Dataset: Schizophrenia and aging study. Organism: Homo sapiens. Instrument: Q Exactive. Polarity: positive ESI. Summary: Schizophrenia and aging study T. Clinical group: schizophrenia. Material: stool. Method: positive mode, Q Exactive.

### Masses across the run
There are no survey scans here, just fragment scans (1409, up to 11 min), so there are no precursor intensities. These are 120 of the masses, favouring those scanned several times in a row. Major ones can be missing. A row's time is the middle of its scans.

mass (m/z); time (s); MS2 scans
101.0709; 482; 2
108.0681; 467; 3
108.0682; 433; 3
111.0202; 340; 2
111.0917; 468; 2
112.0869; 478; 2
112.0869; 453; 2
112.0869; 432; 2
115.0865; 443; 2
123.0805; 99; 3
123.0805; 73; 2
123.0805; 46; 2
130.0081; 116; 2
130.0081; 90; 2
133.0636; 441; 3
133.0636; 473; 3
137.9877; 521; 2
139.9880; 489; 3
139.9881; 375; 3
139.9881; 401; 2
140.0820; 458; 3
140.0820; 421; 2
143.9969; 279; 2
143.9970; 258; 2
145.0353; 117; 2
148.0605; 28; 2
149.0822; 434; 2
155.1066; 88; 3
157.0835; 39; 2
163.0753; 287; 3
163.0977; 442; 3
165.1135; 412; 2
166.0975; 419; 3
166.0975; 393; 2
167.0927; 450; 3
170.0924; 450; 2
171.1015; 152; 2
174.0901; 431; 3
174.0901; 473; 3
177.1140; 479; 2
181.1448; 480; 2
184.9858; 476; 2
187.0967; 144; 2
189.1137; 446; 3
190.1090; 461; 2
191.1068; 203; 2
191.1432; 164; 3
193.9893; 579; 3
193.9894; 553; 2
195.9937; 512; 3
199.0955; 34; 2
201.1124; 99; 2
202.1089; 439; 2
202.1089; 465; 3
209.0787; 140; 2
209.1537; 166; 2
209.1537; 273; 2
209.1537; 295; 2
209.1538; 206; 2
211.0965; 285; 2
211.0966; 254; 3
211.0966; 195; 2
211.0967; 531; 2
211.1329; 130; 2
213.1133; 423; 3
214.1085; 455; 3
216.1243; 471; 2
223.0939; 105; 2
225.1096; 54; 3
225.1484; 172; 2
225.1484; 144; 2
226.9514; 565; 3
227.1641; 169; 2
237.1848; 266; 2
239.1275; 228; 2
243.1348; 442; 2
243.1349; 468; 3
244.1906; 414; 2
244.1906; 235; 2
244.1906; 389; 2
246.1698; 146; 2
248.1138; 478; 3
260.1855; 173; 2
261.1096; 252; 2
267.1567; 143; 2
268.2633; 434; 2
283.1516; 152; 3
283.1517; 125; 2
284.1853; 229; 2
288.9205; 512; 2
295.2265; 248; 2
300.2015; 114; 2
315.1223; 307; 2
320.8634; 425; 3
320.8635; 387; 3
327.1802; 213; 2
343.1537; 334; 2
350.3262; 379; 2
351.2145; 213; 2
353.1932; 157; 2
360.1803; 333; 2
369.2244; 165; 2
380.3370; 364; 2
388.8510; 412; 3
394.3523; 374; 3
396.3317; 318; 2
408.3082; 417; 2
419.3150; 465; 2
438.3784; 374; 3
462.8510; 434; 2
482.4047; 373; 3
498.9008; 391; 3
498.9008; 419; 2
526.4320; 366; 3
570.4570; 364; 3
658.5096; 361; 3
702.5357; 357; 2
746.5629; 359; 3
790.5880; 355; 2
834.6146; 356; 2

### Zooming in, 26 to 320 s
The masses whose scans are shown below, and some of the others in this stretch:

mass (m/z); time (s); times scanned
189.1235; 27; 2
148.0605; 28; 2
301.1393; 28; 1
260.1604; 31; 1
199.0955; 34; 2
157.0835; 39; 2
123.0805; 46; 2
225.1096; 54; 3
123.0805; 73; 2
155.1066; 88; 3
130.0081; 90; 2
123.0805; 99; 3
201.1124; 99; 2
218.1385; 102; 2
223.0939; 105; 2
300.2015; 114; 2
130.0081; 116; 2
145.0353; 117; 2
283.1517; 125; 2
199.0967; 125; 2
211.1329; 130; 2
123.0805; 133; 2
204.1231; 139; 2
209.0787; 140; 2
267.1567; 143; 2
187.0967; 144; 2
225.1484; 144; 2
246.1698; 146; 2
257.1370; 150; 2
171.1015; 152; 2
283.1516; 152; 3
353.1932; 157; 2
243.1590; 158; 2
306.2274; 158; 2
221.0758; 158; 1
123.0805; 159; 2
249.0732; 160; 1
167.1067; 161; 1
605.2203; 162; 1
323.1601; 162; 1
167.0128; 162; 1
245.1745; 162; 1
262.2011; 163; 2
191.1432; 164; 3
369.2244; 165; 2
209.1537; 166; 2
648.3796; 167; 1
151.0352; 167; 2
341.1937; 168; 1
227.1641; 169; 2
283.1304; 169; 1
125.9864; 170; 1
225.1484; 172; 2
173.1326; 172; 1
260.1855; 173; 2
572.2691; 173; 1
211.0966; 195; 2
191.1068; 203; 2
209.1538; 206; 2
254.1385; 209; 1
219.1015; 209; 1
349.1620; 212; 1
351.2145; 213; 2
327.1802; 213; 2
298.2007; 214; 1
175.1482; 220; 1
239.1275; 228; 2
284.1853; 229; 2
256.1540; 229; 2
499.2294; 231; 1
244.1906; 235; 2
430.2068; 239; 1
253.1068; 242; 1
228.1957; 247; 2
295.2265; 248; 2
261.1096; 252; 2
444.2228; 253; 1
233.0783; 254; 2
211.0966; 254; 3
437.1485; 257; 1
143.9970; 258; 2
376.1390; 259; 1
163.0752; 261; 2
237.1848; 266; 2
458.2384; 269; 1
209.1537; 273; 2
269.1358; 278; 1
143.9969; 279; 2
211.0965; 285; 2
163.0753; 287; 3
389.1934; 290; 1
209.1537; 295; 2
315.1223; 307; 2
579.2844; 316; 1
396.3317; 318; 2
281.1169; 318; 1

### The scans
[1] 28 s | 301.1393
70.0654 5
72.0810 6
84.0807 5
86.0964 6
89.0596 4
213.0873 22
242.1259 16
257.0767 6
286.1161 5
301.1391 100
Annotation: Best ion formula, uncertain: C13H21N2O6+.
Fragment ions:
  70.0654 = C4H8N+
  72.0810 = C4H10N+
  84.0807 = C5H10N+
  86.0964 = C5H12N+
  89.0596 = C4H9O2+
  213.0873 = C9H13N2O4+ (loss of C4H8O2)
  242.1259 = C11H18N2O4+•
  257.0767 = C10H13N2O6+ (loss of C3H8)
  286.1161 = C12H18N2O6+•
  301.1391 = C13H21N2O6+ (precursor)

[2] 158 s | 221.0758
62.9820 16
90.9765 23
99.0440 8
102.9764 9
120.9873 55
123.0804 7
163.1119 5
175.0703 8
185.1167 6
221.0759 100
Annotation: Mass differences fit CH2O2 to 175.0703.

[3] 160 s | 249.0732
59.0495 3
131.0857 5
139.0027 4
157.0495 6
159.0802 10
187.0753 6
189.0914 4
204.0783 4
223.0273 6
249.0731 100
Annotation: Best ion formula, uncertain: C11H14NaO5+.

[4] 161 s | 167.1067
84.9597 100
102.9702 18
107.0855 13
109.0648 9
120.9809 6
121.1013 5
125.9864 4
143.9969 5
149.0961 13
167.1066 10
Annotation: Ion C10H15O2+, likely [M+H]+ of C10H14O2; structure open. Much of the strong signal is not assigned to this ion.

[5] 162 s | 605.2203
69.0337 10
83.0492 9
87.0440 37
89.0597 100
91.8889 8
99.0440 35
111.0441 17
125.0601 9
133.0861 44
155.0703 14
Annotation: Best ion formula, uncertain: C28H38NaO13+. A better scan would help confirm this.
Fragment ions:
  69.0337 = C4H5O+
  83.0492 = C5H7O+
  87.0440 = C4H7O2+
  89.0597 = C4H9O2+
  99.0440 = C5H7O2+
  111.0441 = C6H7O2+
  125.0601 = C7H9O2+
  133.0861 = C6H13O3+
  155.0703 = C8H11O3+

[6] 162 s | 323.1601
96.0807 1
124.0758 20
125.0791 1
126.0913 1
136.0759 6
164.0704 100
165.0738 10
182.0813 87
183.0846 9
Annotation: Best ion formula, uncertain: C16H23N2O5+.
Fragment ions:
  124.0758 = C7H10NO+
  136.0759 = C8H10NO+
  164.0704 = C9H10NO2+
  182.0813 = C9H12NO3+

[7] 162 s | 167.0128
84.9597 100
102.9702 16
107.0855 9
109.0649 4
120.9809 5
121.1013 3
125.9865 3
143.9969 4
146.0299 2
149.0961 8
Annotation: Reads as calcium adduct ion (CaC5H7N2O2+).

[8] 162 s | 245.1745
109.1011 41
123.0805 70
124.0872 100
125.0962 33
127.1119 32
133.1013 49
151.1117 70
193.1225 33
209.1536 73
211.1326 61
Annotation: Ion C13H25O4+, likely [M+H]+ of C13H24O4; structure open.
Fragment ions:
  109.1011 = C8H13+
  123.0805 = C8H11O+
  125.0962 = C8H13O+
  127.1119 = C8H15O+
  133.1013 = C10H13+
  151.1117 = C10H15O+
  193.1225 = C12H17O2+
  209.1536 = C13H21O2+ (loss of 2 H2O)
  211.1326 = C12H19O3+

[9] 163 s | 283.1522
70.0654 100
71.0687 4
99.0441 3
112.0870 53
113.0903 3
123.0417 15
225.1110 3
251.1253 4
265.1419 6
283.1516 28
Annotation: Small ions: 112.0870 C5H10N3+, 70.0654 C4H8N+.

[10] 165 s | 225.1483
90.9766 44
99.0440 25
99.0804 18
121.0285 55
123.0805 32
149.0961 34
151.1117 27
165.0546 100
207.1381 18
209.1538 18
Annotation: Ion C13H21O3+, likely [M+H]+ of C13H20O3; structure open.
Fragment ions:
  99.0440 = C5H7O2+
  99.0804 = C6H11O+
  121.0285 = C7H5O2+
  123.0805 = C8H11O+
  149.0961 = C10H13O+ (loss of C3H8O2)
  151.1117 = C10H15O+ (loss of C3H6O2)
  207.1381 = C13H19O2+ (loss of H2O)

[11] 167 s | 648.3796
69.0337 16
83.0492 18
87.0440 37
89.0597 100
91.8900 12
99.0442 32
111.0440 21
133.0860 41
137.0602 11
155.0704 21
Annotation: Ion C28H58NO15+, likely [M+NH4]+ of C28H54O15; structure open.
Fragment ions:
  69.0337 = C4H5O+
  83.0492 = C5H7O+
  87.0440 = C4H7O2+
  89.0597 = C4H9O2+
  99.0442 = C5H7O2+
  111.0440 = C6H7O2+
  133.0860 = C6H13O3+
  137.0602 = C8H9O2+
  155.0704 = C8H11O3+
Chance of each structure for C28H54O15 [M+NH4]+:
  O=C(O)CCCCC(=O)OCCOCCOCCOCCOCCOCCOCCOCCOCCOCCOCCO, p=0.20
  OCCOCCOCCOCCOCCOCCOC1COC2C(OCCOCCOCCOCCOCCO)COC12 (in silico), p=0.05
  other, p=0.75

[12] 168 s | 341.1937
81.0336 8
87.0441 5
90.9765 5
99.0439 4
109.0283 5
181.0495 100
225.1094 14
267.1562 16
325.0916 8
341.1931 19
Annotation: Small ions: 87.0441 C4H7O2+, 81.0336 C5H5O+.

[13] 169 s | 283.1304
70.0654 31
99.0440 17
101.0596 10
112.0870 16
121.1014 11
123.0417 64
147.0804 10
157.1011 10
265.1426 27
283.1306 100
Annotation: Small ions: 157.1011 C12H13+, 121.1014 C9H13+, 112.0870 C5H10N3+, 101.0596 C5H9O2+, 99.0440 C5H7O2+, 70.0654 C4H8N+.

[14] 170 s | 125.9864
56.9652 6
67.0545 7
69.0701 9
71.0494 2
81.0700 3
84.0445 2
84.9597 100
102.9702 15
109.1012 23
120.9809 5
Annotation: Reads as calcium adduct ion (CaC3H4NO2+).

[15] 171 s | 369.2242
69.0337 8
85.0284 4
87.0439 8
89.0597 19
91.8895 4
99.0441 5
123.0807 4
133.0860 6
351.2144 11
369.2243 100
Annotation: Ion C18H34NaO6+, likely [M+Na]+ of C18H34O6; structure open. Likely class: Fatty Acyls. A better scan would help confirm this.
Fragment ions:
  69.0337 = C4H5O+
  85.0284 = C4H5O2+
  87.0439 = C4H7O2+
  89.0597 = C4H9O2+
  99.0441 = C5H7O2+
  123.0807 = C8H11O+
  133.0860 = C6H13O3+
  351.2144 = C18H32NaO5+ (loss of H2O)
  369.2243 = C18H34NaO6+ (precursor)
Chance of each structure for C18H34O6 [M+Na]+:
  Sorbitan monolaurate, CCCCCCCCCCCC(=O)OCC(O)C1OCC(O)C1O, p=0.33
  4-dodec-11-enoxy-6-(hydroxymethyl)oxane-2,3,5-triol, C=CCCCCCCCCCCOC1C(O)C(O)OC(CO)C1O, p=0.03
  other, p=0.64

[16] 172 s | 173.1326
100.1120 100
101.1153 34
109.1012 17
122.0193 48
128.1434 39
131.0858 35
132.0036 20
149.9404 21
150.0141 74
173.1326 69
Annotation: Best ion formula, uncertain: C13H17+. This ion alone may not settle the call. Much of the strong signal is not assigned to this ion.

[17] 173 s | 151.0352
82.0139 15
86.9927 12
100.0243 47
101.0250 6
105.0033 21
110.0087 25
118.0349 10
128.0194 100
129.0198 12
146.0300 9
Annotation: Reads as magnesium adduct ion (MgC5H7N2O2+).

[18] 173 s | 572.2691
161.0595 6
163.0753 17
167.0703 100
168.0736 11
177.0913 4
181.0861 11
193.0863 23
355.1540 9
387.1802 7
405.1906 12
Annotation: Tentatively Ssioriside, COc1cc(CC(CO)C(COC2OCC(O)C(O)C2O)Cc2cc(OC)c(O)c(OC)c2)cc(OC)c1O or a related isomer (C27H38O12, [M+NH4]+). Likely class: Lignan glycosides.
Fragment ions:
  161.0595 = C10H9O2+
  163.0753 = C10H11O2+
  167.0703 = C9H11O3+
  177.0913 = C11H13O2+
  181.0861 = C10H13O3+
  193.0863 = C11H13O3+
  405.1906 = C22H29O7+

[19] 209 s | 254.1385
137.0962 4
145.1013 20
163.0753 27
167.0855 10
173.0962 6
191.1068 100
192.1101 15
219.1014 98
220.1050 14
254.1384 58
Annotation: Ibuprofen carboxy acid, CC(Cc1ccc(C(C)C(=O)O)cc1)C(=O)O; C13H16O4, [M+NH4]+. No standard was run. Likely class: Phenylpropanoic acids.
Fragment ions:
  137.0962 = C9H13O+
  145.1013 = C11H13+
  163.0753 = C10H11O2+ (loss of C3H9NO2)
  173.0962 = C12H13O+
  191.1068 = C12H15O2+ (loss of CH5NO2)
  219.1014 = C13H15O3+ (loss of H2O + NH3)
  254.1384 = C13H20NO4+ (precursor)
Chance of each structure for C13H16O4 [M+NH4]+:
  Ibuprofen carboxy acid, CC(Cc1ccc(C(C)C(=O)O)cc1)C(=O)O, p=0.92
  other, p=0.08

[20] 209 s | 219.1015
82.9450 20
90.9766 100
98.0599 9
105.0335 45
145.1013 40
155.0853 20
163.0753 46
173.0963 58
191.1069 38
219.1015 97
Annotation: Comes out with scan 19, and together they fit one molecule, C13H16O4, as [M+NH4]+ there and [M+H-H2O]+ here. That would make the ion C13H15O3+.
Fragment ions:
  105.0335 = C7H5O+
  145.1013 = C11H13+ (loss of C2H2O3)
  155.0853 = C12H11+ (loss of CH2O2 + H2O)
  163.0753 = C10H11O2+ (loss of C3H4O)
  173.0963 = C12H13O+ (loss of CH2O2)
  191.1069 = C12H15O2+ (loss of CO)
  219.1015 = C13H15O3+ (precursor)

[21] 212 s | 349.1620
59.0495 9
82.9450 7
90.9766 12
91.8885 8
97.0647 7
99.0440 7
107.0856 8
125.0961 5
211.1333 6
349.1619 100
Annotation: Best ion formula, uncertain: C17H26NaO6+. This ion alone may not settle the call.
Fragment ions:
  59.0495 = C3H7O+
  97.0647 = C6H9O+
  99.0440 = C5H7O2+
  107.0856 = C8H11+
  125.0961 = C8H13O+
  211.1333 = C12H19O3+
  349.1619 = C17H26NaO6+ (precursor)

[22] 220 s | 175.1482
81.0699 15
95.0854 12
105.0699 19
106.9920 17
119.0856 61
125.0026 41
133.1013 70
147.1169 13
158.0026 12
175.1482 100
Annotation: The ion is C13H19+.
Fragment ions:
  81.0699 = C6H9+ (loss of C7H10)
  95.0854 = C7H11+ (loss of C6H8)
  105.0699 = C8H9+ (loss of C5H10)
  119.0856 = C9H11+ (loss of C4H8)
  133.1013 = C10H13+ (loss of C3H6)
  147.1169 = C11H15+ (loss of C2H4)
  175.1482 = C13H19+ (precursor)

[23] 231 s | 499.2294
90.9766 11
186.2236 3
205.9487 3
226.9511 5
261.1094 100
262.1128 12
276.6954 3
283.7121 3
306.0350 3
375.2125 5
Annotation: Best ion formula, uncertain: C26H36NaO8+.
Fragment ions:
  261.1094 = C13H18NaO4+

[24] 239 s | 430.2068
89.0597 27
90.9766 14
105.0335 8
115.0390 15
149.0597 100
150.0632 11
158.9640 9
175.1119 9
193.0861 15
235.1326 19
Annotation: Ion C20H32NO9+, likely [M+NH4]+ of C20H28O9; structure open.
Fragment ions:
  89.0597 = C4H9O2+
  105.0335 = C7H5O+
  115.0390 = C5H7O3+
  149.0597 = C9H9O2+
  175.1119 = C12H15O+
  193.0861 = C11H13O3+
  235.1326 = C14H19O3+
Chance of each structure for C20H28O9 [M+NH4]+:
  O=C(CCCC(=O)OCCOCCOC(=O)c1ccccc1)OCCOCCO (in silico), p=0.12
  other, p=0.88

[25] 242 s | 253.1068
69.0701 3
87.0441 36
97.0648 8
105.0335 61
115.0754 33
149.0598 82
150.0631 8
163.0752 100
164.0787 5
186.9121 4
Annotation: Ion C13H17O5+, likely [M+H]+ of C13H16O5; structure open. Likely class: Benzene and substituted derivatives.
Fragment ions:
  87.0441 = C4H7O2+
  97.0648 = C6H9O+
  105.0335 = C7H5O+
  115.0754 = C6H11O2+
  149.0598 = C9H9O2+
  163.0752 = C10H11O2+ (loss of C3H6O3)

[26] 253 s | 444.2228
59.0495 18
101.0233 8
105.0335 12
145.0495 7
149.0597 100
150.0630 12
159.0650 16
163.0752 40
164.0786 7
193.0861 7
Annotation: Ion C21H34NO9+, likely [M+NH4]+ of C21H30O9; structure open.
Fragment ions:
  59.0495 = C3H7O+
  101.0233 = C4H5O3+
  105.0335 = C7H5O+
  145.0495 = C6H9O4+
  149.0597 = C9H9O2+
  159.0650 = C7H11O4+
  163.0752 = C10H11O2+
  193.0861 = C11H13O3+

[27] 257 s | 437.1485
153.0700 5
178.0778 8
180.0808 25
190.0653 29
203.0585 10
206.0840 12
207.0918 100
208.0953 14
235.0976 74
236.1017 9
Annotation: [M+H]+, C22H21ClN6O2, CCCCc1nc(Cl)c(C(=O)O)n1Cc1ccc(-c2ccccc2-c2nn[nH]n2)cc1, Losartan carboxylic acid [level 2]. Compound class: Benzene and substituted derivatives.
Fragment ions:
  153.0700 = C12H9+
  180.0808 = C13H10N+
  190.0653 = C14H8N+
  203.0585 = C8H12ClN2O2+ (*n1c(CCCC)nc(Cl)c1C(=O)O)
  206.0840 = C14H10N2+•
  207.0918 = C14H11N2+
  235.0976 = C14H11N4+ (*Cc1ccc(-c2ccccc2-c2nn[nH]n2)cc1)

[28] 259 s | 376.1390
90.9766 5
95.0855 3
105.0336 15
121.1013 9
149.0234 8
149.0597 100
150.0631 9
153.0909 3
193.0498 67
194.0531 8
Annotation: Ion C19H22NO7+, likely [M+NH4]+ of C19H18O7; structure open.
Fragment ions:
  105.0336 = C7H5O+
  121.1013 = C9H13+
  149.0234 = C8H5O3+
  149.0597 = C9H9O2+
  193.0498 = C10H9O4+

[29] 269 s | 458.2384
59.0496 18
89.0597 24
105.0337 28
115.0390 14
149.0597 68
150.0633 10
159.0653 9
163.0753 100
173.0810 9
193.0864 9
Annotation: Ion C22H36NO9+, likely [M+NH4]+ of C22H32O9; structure open.
Fragment ions:
  59.0496 = C3H7O+
  89.0597 = C4H9O2+
  105.0337 = C7H5O+
  115.0390 = C5H7O3+
  149.0597 = C9H9O2+
  159.0653 = C7H11O4+
  163.0753 = C10H11O2+
  173.0810 = C8H13O4+
  193.0864 = C11H13O3+

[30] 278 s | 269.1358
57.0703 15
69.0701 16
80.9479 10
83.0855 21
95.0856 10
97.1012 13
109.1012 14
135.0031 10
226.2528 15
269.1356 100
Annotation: The ion is C12H22NaO5+. This ion alone may not settle the call.
Fragment ions:
  57.0703 = C4H9+
  69.0701 = C5H9+
  83.0855 = C6H11+
  95.0856 = C7H11+
  97.1012 = C7H13+
  109.1012 = C8H13+
  269.1356 = C12H22NaO5+ (precursor)

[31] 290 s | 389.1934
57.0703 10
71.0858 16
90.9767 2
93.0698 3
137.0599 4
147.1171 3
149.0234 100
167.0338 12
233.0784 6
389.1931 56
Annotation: Tentative formulas, best first: C15H34O9P+, score 0.51; C20H30NaO6+, score 0.28; C17H34KO7+, score 0.13. The first would be C15H33O9P as [M+H]+. If C15H34O9P+: assigned ions: 233.0784 C6H18O7P+, 167.0338 C8H7O4+, 149.0234 C8H5O3+, 71.0858 C5H11+, 57.0703 C4H9+.

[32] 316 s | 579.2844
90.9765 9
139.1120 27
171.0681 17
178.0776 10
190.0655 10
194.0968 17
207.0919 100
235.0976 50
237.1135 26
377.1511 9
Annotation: Best ion formula, uncertain: C31H40ClN6O3+.
Fragment ions:
  139.1120 = C9H15O+
  171.0681 = C8H12ClN2+
  190.0655 = C14H8N+
  194.0968 = C14H12N+
  207.0919 = C14H11N2+
  235.0976 = C14H11N4+
  237.1135 = C14H13N4+

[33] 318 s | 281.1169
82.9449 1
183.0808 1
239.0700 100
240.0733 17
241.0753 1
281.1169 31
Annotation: The ion is C18H17O3+.
Fragment ions:
  239.0700 = C15H11O3+ (loss of C3H6)
  281.1169 = C18H17O3+ (precursor)
Chance of each structure for C18H16O3 [M+H]+:
  ipriflavone, CC(C)Oc1ccc2c(=O)c(-c3ccccc3)coc2c1, p=0.16
  7-hydroxy-3-phenyl-6-propan-2-ylchromen-4-one, CC(C)c1cc2c(=O)c(-c3ccccc3)coc2cc1O, p=0.05
  other, p=0.79

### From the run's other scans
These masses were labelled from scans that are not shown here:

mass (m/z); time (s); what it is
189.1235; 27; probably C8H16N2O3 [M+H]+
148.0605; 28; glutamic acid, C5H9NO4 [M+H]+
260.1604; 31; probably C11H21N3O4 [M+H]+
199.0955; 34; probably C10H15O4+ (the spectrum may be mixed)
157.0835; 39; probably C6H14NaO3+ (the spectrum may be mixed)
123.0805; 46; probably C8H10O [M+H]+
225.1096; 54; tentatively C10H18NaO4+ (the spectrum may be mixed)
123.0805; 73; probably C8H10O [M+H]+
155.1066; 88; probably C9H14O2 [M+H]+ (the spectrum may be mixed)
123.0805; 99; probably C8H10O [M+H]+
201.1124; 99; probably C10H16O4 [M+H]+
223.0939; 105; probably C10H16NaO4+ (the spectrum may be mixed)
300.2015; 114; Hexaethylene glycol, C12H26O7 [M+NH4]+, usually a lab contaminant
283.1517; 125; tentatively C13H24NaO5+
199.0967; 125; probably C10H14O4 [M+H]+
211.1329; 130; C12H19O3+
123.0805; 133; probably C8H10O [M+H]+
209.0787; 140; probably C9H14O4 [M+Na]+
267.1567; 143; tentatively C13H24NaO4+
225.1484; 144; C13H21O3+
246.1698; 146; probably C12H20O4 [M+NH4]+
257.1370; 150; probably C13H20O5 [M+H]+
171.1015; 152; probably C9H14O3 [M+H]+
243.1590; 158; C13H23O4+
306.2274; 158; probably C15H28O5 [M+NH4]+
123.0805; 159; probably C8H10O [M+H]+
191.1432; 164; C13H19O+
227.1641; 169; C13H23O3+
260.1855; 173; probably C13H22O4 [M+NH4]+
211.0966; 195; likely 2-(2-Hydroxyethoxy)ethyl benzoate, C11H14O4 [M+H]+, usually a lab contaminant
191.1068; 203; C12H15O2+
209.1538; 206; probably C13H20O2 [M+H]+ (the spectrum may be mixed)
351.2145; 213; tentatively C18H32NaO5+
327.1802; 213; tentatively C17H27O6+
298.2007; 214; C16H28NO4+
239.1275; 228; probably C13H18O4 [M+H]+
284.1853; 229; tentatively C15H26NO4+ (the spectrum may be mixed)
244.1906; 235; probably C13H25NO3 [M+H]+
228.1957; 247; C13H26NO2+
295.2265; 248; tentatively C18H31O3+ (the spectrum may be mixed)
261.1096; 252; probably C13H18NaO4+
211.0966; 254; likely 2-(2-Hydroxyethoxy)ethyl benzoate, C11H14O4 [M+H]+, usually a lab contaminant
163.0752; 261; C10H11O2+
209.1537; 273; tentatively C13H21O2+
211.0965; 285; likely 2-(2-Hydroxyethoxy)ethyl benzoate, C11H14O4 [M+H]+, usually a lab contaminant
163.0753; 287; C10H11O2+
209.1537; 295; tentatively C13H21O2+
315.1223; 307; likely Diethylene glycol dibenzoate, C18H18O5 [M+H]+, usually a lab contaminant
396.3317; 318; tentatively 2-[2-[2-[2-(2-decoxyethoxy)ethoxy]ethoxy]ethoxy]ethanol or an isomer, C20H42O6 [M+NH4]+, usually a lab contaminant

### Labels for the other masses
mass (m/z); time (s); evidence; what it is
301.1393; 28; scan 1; tentatively C13H21N2O6+
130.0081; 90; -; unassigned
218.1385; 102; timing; probably [M+NH4]+ of the molecule that gives 201.1124 (C10H16O4)
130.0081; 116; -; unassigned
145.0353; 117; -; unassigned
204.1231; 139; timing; probably [M+NH4]+ of the molecule that gives 209.0787 (C9H14O4)
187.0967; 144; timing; probably [M+H]+ of the molecule that gives 209.0787 (C9H14O4)
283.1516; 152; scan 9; unassigned
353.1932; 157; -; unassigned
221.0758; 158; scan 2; unassigned
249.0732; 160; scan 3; tentatively C11H14NaO5+
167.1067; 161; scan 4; probably C10H14O2 [M+H]+ (the spectrum may be mixed)
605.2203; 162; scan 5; tentatively C28H38NaO13+
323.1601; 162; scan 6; tentatively C16H23N2O5+
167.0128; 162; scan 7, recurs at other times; probably a calcium adduct ion (perhaps background, or a peak's tail)
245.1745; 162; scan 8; probably C13H24O4 [M+H]+
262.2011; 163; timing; probably [M+NH4]+ of the molecule that gives 245.1745 (C13H24O4)
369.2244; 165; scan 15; probably C18H34O6 [M+Na]+
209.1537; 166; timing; probably [M+H-2H2O]+ of the molecule that gives 245.1745 (C13H24O4)
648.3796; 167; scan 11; probably C28H54O15 [M+NH4]+
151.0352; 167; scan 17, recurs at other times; probably a magnesium adduct ion (perhaps background, or a peak's tail)
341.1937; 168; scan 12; unassigned
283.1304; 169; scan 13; unassigned
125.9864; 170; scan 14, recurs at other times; probably a calcium adduct ion (perhaps background, or a peak's tail)
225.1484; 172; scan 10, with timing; probably [M+H-H2O]+ of the molecule that gives 260.1855 (C13H22O4)
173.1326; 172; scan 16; tentatively C13H17+ (the spectrum may be mixed)
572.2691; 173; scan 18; tentatively Ssioriside or an isomer, C27H38O12 [M+NH4]+
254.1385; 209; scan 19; Ibuprofen carboxy acid, C13H16O4 [M+NH4]+
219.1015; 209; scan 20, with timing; probably [M+H-H2O]+ of the molecule that gives 254.1385 (Ibuprofen carboxy acid)
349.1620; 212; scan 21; tentatively C17H26NaO6+
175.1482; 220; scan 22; C13H19+
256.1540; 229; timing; probably [M+NH4]+ of the molecule that gives 239.1275 (C13H18O4)
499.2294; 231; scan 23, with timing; probably [2M+Na]+ of the molecule that gives 239.1275 (C13H18O4)
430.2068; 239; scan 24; probably C20H28O9 [M+NH4]+
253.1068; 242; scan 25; probably C13H16O5 [M+H]+
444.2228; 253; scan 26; probably C21H30O9 [M+NH4]+
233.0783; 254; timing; probably [M+Na]+ of the molecule that gives 211.0966 (likely 2-(2-Hydroxyethoxy)ethyl benzoate), usually a lab contaminant
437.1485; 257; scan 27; putatively Losartan carboxylic acid, C22H21ClN6O2 [M+H]+
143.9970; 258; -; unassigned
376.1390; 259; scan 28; probably C19H18O7 [M+NH4]+
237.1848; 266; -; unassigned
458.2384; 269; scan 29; probably C22H32O9 [M+NH4]+
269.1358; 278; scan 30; probably C12H22NaO5+
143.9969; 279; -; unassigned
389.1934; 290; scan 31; unassigned
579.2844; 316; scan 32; tentatively C31H40ClN6O3+
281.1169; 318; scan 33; C18H17O3+

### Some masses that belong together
- At 99 s, 2 masses probably come from one molecule, C10H16O4: 201.1124 [M+H]+ and 218.1385 [M+NH4]+.
- At 140 s, 3 masses probably come from one molecule, C9H14O4: 209.0787 [M+Na]+, 187.0967 [M+H]+ and 204.1231 [M+NH4]+.
- At 162 s, 3 masses probably come from one molecule, C13H24O4: 245.1745 [M+H]+, 262.2011 [M+NH4]+ and 209.1537 [M+H-2H2O]+.
- At 173 s, 2 masses probably come from one molecule, C13H22O4: 260.1855 [M+NH4]+ and 225.1484 [M+H-H2O]+.
- At 209 s, 2 masses probably come from one molecule, Ibuprofen carboxy acid (C13H16O4): 254.1385 [M+NH4]+ and 219.1015 [M+H-H2O]+.
- At 228 s, 3 masses probably come from one molecule, C13H18O4: 239.1275 [M+H]+, 256.1540 [M+NH4]+ and 499.2294 [2M+Na]+.
- At 254 s, 2 masses probably come from one molecule, likely 2-(2-Hydroxyethoxy)ethyl benzoate (C11H14O4), usually a lab contaminant: 211.0966 [M+H]+ and 233.0783 [M+Na]+.